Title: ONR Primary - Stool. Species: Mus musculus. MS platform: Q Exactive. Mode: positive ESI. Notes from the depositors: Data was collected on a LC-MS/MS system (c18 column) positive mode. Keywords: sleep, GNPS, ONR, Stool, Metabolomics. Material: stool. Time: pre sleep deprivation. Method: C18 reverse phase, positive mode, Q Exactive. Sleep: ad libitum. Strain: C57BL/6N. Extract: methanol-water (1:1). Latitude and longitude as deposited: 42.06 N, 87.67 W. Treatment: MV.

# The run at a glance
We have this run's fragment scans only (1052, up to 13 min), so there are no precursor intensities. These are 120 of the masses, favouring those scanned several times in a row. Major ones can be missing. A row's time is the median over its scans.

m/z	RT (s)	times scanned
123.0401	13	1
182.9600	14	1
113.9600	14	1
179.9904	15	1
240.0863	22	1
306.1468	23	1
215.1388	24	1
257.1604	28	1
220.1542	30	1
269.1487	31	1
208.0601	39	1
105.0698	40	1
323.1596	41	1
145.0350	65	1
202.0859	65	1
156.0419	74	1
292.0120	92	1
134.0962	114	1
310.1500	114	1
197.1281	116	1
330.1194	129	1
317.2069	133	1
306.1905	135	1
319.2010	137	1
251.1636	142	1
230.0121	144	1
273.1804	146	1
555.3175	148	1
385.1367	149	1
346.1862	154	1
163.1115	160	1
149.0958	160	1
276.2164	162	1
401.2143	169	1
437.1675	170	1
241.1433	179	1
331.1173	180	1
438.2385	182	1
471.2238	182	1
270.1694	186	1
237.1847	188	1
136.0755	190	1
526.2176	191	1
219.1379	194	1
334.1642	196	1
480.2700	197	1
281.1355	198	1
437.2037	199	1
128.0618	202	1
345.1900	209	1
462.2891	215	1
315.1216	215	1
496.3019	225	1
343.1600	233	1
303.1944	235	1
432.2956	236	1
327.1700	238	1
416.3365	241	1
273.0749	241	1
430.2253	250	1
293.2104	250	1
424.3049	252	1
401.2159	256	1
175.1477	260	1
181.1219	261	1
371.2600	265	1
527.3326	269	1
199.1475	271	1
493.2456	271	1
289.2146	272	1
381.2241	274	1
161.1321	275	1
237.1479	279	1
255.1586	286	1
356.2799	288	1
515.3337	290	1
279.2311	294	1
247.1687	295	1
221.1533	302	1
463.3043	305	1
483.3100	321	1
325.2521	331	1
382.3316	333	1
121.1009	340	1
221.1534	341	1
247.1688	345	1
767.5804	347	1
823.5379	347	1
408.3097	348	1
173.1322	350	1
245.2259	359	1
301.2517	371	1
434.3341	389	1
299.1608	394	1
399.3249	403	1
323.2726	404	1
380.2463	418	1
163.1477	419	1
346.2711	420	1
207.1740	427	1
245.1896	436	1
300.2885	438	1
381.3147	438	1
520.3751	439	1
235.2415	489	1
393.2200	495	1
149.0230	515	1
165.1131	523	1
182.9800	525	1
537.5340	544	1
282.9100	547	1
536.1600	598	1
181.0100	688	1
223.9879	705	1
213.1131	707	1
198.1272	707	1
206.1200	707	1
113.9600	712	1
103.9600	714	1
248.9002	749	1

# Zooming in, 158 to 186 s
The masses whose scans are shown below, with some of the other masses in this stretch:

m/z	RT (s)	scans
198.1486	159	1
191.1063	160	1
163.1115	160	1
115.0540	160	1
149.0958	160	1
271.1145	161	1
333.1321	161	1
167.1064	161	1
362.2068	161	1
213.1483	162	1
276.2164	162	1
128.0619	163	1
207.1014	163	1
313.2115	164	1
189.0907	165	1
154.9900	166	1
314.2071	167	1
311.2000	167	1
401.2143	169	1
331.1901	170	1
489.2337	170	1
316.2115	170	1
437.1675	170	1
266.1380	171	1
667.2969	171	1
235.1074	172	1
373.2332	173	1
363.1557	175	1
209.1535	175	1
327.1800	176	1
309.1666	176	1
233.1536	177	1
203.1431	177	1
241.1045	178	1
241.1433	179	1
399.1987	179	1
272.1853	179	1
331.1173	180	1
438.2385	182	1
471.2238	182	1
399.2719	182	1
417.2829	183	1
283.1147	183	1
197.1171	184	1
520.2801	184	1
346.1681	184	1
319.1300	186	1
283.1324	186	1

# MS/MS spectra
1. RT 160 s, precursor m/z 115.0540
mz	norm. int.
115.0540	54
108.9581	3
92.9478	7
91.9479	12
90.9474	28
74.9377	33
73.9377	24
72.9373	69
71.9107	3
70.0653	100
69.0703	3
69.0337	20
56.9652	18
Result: Not annotated.

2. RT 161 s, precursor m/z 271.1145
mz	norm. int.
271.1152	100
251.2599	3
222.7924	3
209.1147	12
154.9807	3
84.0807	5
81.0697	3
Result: Small ions: 84.0807 C5H10N+, 81.0697 C6H9+. Possible markers: 84.0807 (lysine or pipecolate immonium).

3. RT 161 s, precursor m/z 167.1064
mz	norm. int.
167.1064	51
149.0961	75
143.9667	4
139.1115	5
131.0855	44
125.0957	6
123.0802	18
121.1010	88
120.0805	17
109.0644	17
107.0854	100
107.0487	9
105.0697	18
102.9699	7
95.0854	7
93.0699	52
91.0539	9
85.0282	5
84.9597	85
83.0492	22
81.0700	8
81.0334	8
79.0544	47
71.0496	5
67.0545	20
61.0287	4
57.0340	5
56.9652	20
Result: Neutral losses: H2O to 149.0961, 2 H2O to 131.0855, CH2O2 to 121.1010, C2H4O2 to 107.0854. Small ions: 149.0961 C10H13O+, 139.1115 C9H15O+, 123.0802 C8H11O+, 121.1010 C9H13+, 120.0805 C8H10N+, 107.0854 C8H11+, 105.0697 C8H9+, 95.0854 C7H11+, 93.0699 C7H9+, 91.0539 C7H7+, 85.0282 C4H5O2+, 83.0492 C5H7O+, 81.0700 C6H9+, 81.0334 C5H5O+, 79.0544 C6H7+, 71.0496 C4H7O+, 67.0545 C5H7+, 57.0340 C3H5O+. Possible markers: 120.0805 (phenylalanine immonium).

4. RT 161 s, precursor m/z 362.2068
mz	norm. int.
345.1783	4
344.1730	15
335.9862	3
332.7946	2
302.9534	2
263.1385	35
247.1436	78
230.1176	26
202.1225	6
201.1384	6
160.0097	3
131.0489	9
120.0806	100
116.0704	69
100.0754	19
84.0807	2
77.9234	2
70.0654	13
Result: [M+H]+ of C19H27N3O4; a weak lead is Val-Phe-Pro, CC(C)C(N)C(=O)NC(Cc1ccccc1)C(=O)N1CCCC1C(=O)O or something close to it. Class: Carboxylic acids and derivatives.
Annotated peaks:
70.0654 = C4H8N+
100.0754 = C5H10NO+
116.0704 = C5H10NO2+
120.0806 = C8H10N+
131.0489 = C9H7O+
201.1384 = C13H17N2+
202.1225 = C13H16NO+
230.1176 = C14H16NO2+
247.1436 = C14H19N2O2+
263.1385 = C14H19N2O3+
344.1730 = C19H24N2O4+•

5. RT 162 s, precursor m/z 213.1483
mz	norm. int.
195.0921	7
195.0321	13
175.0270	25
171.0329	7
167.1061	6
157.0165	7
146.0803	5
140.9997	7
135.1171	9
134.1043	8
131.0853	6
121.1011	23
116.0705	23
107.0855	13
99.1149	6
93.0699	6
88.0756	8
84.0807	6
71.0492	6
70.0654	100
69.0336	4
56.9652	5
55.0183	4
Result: Small ions: 135.1171 C10H15+, 121.1011 C9H13+, 107.0855 C8H11+, 93.0699 C7H9+, 71.0492 C4H7O+.

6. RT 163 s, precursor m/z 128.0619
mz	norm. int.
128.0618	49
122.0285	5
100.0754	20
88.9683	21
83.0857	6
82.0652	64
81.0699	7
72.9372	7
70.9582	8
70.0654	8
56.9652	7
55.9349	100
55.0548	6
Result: Reads as inorganic or metal-containing ion. This scan alone may not settle the call.

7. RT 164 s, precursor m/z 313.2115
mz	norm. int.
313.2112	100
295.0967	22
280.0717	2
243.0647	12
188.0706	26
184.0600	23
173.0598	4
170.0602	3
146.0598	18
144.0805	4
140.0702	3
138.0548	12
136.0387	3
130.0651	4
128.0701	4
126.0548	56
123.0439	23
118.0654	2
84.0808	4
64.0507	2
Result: Ion formula probably C16H29N2O4+. This scan alone may not settle the call.
Annotated peaks:
84.0808 = C5H10N+
118.0654 = C8H8N+
123.0439 = C7H7O2+
126.0548 = C6H8NO2+
128.0701 = C6H10NO2+
130.0651 = C9H8N+
136.0387 = C7H6NO2+
138.0548 = C7H8NO2+
140.0702 = C7H10NO2+
144.0805 = C10H10N+
146.0598 = C9H8NO+
170.0602 = C11H8NO+
184.0600 = C8H10NO4+
313.2112 = C16H29N2O4+ precursor

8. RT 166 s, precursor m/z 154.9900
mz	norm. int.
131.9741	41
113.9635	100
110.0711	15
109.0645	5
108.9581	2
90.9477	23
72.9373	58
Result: Reads as inorganic or metal-containing ion.

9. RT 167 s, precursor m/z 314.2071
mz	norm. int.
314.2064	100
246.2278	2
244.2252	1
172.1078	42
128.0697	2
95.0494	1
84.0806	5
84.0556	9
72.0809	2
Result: Likely formula C15H27N3O4 ([M+H]+, ion C15H28N3O4+).
Annotated peaks:
72.0809 = C4H10N+
84.0556 = C3H6N3+
84.0806 = C5H10N+
172.1078 = C7H14N3O2+
314.2064 = C15H28N3O4+ precursor
Ranked candidates for C15H27N3O4 [M+H]+:
CC(C)=CCCC(C(=O)O)C1CN(CC(O)CCO)C(=N)N1 (45%)
CC(C)CC1CC(C(=O)O)C2CN(CC(O)CCO)C(=N)N12 (in silico) (3%)
not listed (52%)

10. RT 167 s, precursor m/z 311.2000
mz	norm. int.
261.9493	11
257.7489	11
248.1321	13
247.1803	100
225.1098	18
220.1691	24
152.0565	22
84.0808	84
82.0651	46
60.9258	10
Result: Small ions: 84.0808 C5H10N+, 82.0651 C5H8N+. Possible markers: 84.0808 (lysine or pipecolate immonium).

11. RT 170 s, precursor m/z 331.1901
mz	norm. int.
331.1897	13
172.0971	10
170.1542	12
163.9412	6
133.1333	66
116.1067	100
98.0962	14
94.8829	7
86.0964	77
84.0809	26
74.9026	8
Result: Small ions: 170.1542 C10H20NO+, 133.1333 C6H17N2O+, 116.1067 C6H14NO+, 98.0962 C6H12N+, 86.0964 C5H12N+, 84.0809 C5H10N+. Possible markers: 86.0964 (leucine or isoleucine immonium), 84.0809 (lysine or pipecolate immonium).

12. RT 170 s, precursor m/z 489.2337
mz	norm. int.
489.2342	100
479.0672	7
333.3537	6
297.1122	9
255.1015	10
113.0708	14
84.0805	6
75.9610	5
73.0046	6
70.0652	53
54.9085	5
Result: Small ions: 113.0708 C5H9N2O+, 84.0805 C5H10N+, 70.0652 C4H8N+. Possible markers: 70.0652 (proline immonium).

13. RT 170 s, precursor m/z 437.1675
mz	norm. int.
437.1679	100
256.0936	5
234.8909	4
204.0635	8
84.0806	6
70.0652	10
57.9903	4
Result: Ion formula probably C22H26N2NaO6+.
Annotated peaks:
70.0652 = C4H8N+
84.0806 = C5H10N+
204.0635 = C9H11NNaO3+
256.0936 = C13H15NNaO3+
437.1679 = C22H26N2NaO6+ precursor

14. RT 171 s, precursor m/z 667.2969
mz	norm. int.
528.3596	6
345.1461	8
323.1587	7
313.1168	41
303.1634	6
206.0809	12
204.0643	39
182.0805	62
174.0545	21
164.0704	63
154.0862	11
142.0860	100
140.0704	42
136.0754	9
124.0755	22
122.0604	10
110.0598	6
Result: Small ions: 154.0862 C8H12NO2+, 142.0860 C7H12NO2+, 140.0704 C7H10NO2+, 136.0754 C8H10NO+, 124.0755 C7H10NO+, 122.0604 C7H8NO+, 110.0598 C6H8NO+. Candidate ion formulas, none certain: C37H44N2NaO8+, score 0.15.

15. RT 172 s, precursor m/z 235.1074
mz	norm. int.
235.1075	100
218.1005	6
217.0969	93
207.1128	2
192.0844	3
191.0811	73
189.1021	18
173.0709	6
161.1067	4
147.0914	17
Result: [M+H]+ of C12H14N2O3; best candidate, uncertain: 4-(2-hydroxyethyl)-6,7-dimethyl-1H-quinoxaline-2,3-dione, Cc1cc2[nH]c(=O)c(=O)n(CCO)c2cc1C.
Annotated peaks:
147.0914 = C9H11N2+
173.0709 = C10H9N2O+
189.1021 = C11H13N2O+
191.0811 = C10H11N2O2+
217.0969 = C12H13N2O2+
235.1075 = C12H15N2O3+ precursor
Ranked candidates for C12H14N2O3 [M+H]+:
4-(2-hydroxyethyl)-6,7-dimethyl-1H-quinoxaline-2,3-dione, Cc1cc2[nH]c(=O)c(=O)n(CCO)c2cc1C (56%)
not listed (44%)

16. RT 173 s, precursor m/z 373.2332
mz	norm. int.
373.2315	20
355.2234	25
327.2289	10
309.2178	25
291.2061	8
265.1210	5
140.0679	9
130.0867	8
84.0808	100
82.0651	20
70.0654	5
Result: Likely formula C18H32N2O6 ([M+H]+, ion C18H33N2O6+). Class: Carboxylic acids and derivatives.
Annotated peaks:
70.0654 = C4H8N+
82.0651 = C5H8N+
84.0808 = C5H10N+
130.0867 = C6H12NO2+
291.2061 = C17H27N2O2+
309.2178 = C17H29N2O3+
327.2289 = C17H31N2O4+
355.2234 = C18H31N2O5+
373.2315 = C18H33N2O6+ precursor

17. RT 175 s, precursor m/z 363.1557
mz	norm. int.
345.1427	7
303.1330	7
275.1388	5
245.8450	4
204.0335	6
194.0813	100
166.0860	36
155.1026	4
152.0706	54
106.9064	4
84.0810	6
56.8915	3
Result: Ion formula probably C18H23N2O6+.
Annotated peaks:
84.0810 = C5H10N+
152.0706 = C8H10NO2+
166.0860 = C9H12NO2+
194.0813 = C10H12NO3+
275.1388 = C15H19N2O3+
303.1330 = C16H19N2O4+
345.1427 = C18H21N2O5+

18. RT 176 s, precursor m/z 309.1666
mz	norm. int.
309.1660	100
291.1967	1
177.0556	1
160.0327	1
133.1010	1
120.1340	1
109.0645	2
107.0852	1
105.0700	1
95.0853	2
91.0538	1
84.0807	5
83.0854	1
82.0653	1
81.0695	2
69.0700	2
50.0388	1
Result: Small ions: 133.1010 C10H13+, 109.0645 C7H9O+, 107.0852 C8H11+, 105.0700 C8H9+, 95.0853 C7H11+, 91.0538 C7H7+, 84.0807 C5H10N+, 83.0854 C6H11+, 82.0653 C5H8N+, 81.0695 C6H9+, 69.0700 C5H9+. Possible markers: 91.0538 (benzyl or tropylium), 84.0807 (lysine or pipecolate immonium).

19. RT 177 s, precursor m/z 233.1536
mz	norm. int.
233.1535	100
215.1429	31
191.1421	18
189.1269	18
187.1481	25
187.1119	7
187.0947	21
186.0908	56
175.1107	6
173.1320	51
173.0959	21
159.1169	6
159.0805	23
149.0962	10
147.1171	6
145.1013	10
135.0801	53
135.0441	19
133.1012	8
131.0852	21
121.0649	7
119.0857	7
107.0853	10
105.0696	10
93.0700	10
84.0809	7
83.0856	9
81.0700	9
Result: Neutral losses: H2O to 215.1429, C2H2O to 191.1421, CH2O2 to 187.1481, C2H4O2 to 173.1320. Small ions: 173.1320 C13H17+, 159.1169 C12H15+, 149.0962 C10H13O+, 147.1171 C11H15+, 145.1013 C11H13+, 135.0801 C9H11O+, 133.1012 C10H13+, 131.0852 C10H11+, 121.0649 C8H9O+, 119.0857 C9H11+, 107.0853 C8H11+, 105.0696 C8H9+, 93.0700 C7H9+, 84.0809 C5H10N+, 83.0856 C6H11+, 81.0700 C6H9+.

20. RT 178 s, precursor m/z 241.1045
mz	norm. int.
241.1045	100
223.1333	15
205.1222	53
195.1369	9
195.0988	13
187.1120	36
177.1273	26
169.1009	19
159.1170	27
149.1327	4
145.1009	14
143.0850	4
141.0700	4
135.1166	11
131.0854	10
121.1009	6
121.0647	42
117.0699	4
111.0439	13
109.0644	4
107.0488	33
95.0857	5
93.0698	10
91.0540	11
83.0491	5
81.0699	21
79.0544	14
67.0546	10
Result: Ion formula probably C10H18NaO5+. Another ion of the same compound would help confirm this.

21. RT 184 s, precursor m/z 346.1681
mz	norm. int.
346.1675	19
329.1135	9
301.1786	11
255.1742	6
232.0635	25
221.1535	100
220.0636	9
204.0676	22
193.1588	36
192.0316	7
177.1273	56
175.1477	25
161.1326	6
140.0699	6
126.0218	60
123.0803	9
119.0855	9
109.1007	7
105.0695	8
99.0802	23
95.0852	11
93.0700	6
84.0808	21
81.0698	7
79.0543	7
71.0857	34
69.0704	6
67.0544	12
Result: Ion formula C16H28NO5S+; adduct and structure open.
Annotated peaks:
67.0544 = C5H7+
69.0704 = C5H9+
71.0857 = C5H11+
79.0543 = C6H7+
81.0698 = C6H9+
84.0808 = C5H10N+
93.0700 = C7H9+
95.0852 = C7H11+
99.0802 = C6H11O+
105.0695 = C8H9+
109.1007 = C8H13+
119.0855 = C9H11+
123.0803 = C8H11O+
126.0218 = C2H8NO3S+
140.0699 = C7H10NO2+
161.1326 = C12H17+
175.1477 = C13H19+
177.1273 = C12H17O+
192.0316 = C6H10NO4S+
193.1588 = C13H21O+
220.0636 = C8H14NO4S+
221.1535 = C14H21O2+
232.0635 = C9H14NO4S+
346.1675 = C16H28NO5S+ precursor

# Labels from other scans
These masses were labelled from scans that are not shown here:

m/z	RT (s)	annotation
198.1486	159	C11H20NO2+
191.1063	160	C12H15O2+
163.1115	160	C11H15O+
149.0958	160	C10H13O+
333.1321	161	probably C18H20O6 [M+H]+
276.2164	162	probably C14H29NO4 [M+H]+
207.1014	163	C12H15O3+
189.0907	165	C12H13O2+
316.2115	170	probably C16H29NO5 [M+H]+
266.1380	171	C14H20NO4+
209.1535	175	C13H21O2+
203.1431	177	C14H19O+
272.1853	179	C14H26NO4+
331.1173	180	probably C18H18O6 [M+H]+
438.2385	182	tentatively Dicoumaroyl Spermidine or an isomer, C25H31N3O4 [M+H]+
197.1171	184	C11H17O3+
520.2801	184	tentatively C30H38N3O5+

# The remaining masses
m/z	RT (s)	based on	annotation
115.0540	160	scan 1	unassigned
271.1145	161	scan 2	unassigned
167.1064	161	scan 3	unassigned
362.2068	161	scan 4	tentatively Val-Phe-Pro or an isomer, C19H27N3O4 [M+H]+
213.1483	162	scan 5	unassigned
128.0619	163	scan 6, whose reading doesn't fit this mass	unassigned
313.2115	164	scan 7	tentatively C16H29N2O4+
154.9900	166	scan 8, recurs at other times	probably an inorganic or metal-containing ion (perhaps background, or a peak's tail)
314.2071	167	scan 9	probably C15H27N3O4 [M+H]+
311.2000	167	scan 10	unassigned
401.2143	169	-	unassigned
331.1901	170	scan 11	unassigned
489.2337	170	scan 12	unassigned
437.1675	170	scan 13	tentatively C22H26N2NaO6+
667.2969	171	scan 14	unassigned
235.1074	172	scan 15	tentatively 4-(2-hydroxyethyl)-6,7-dimethyl-1H-quinoxaline-2,3-dione, C12H14N2O3 [M+H]+
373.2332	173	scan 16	probably C18H32N2O6 [M+H]+
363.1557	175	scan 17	tentatively C18H23N2O6+
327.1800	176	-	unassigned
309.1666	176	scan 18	unassigned
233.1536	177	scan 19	unassigned
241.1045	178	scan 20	tentatively C10H18NaO5+
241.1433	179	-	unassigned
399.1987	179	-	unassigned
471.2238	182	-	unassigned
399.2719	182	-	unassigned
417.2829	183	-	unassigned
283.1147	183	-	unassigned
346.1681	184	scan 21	C16H28NO5S+
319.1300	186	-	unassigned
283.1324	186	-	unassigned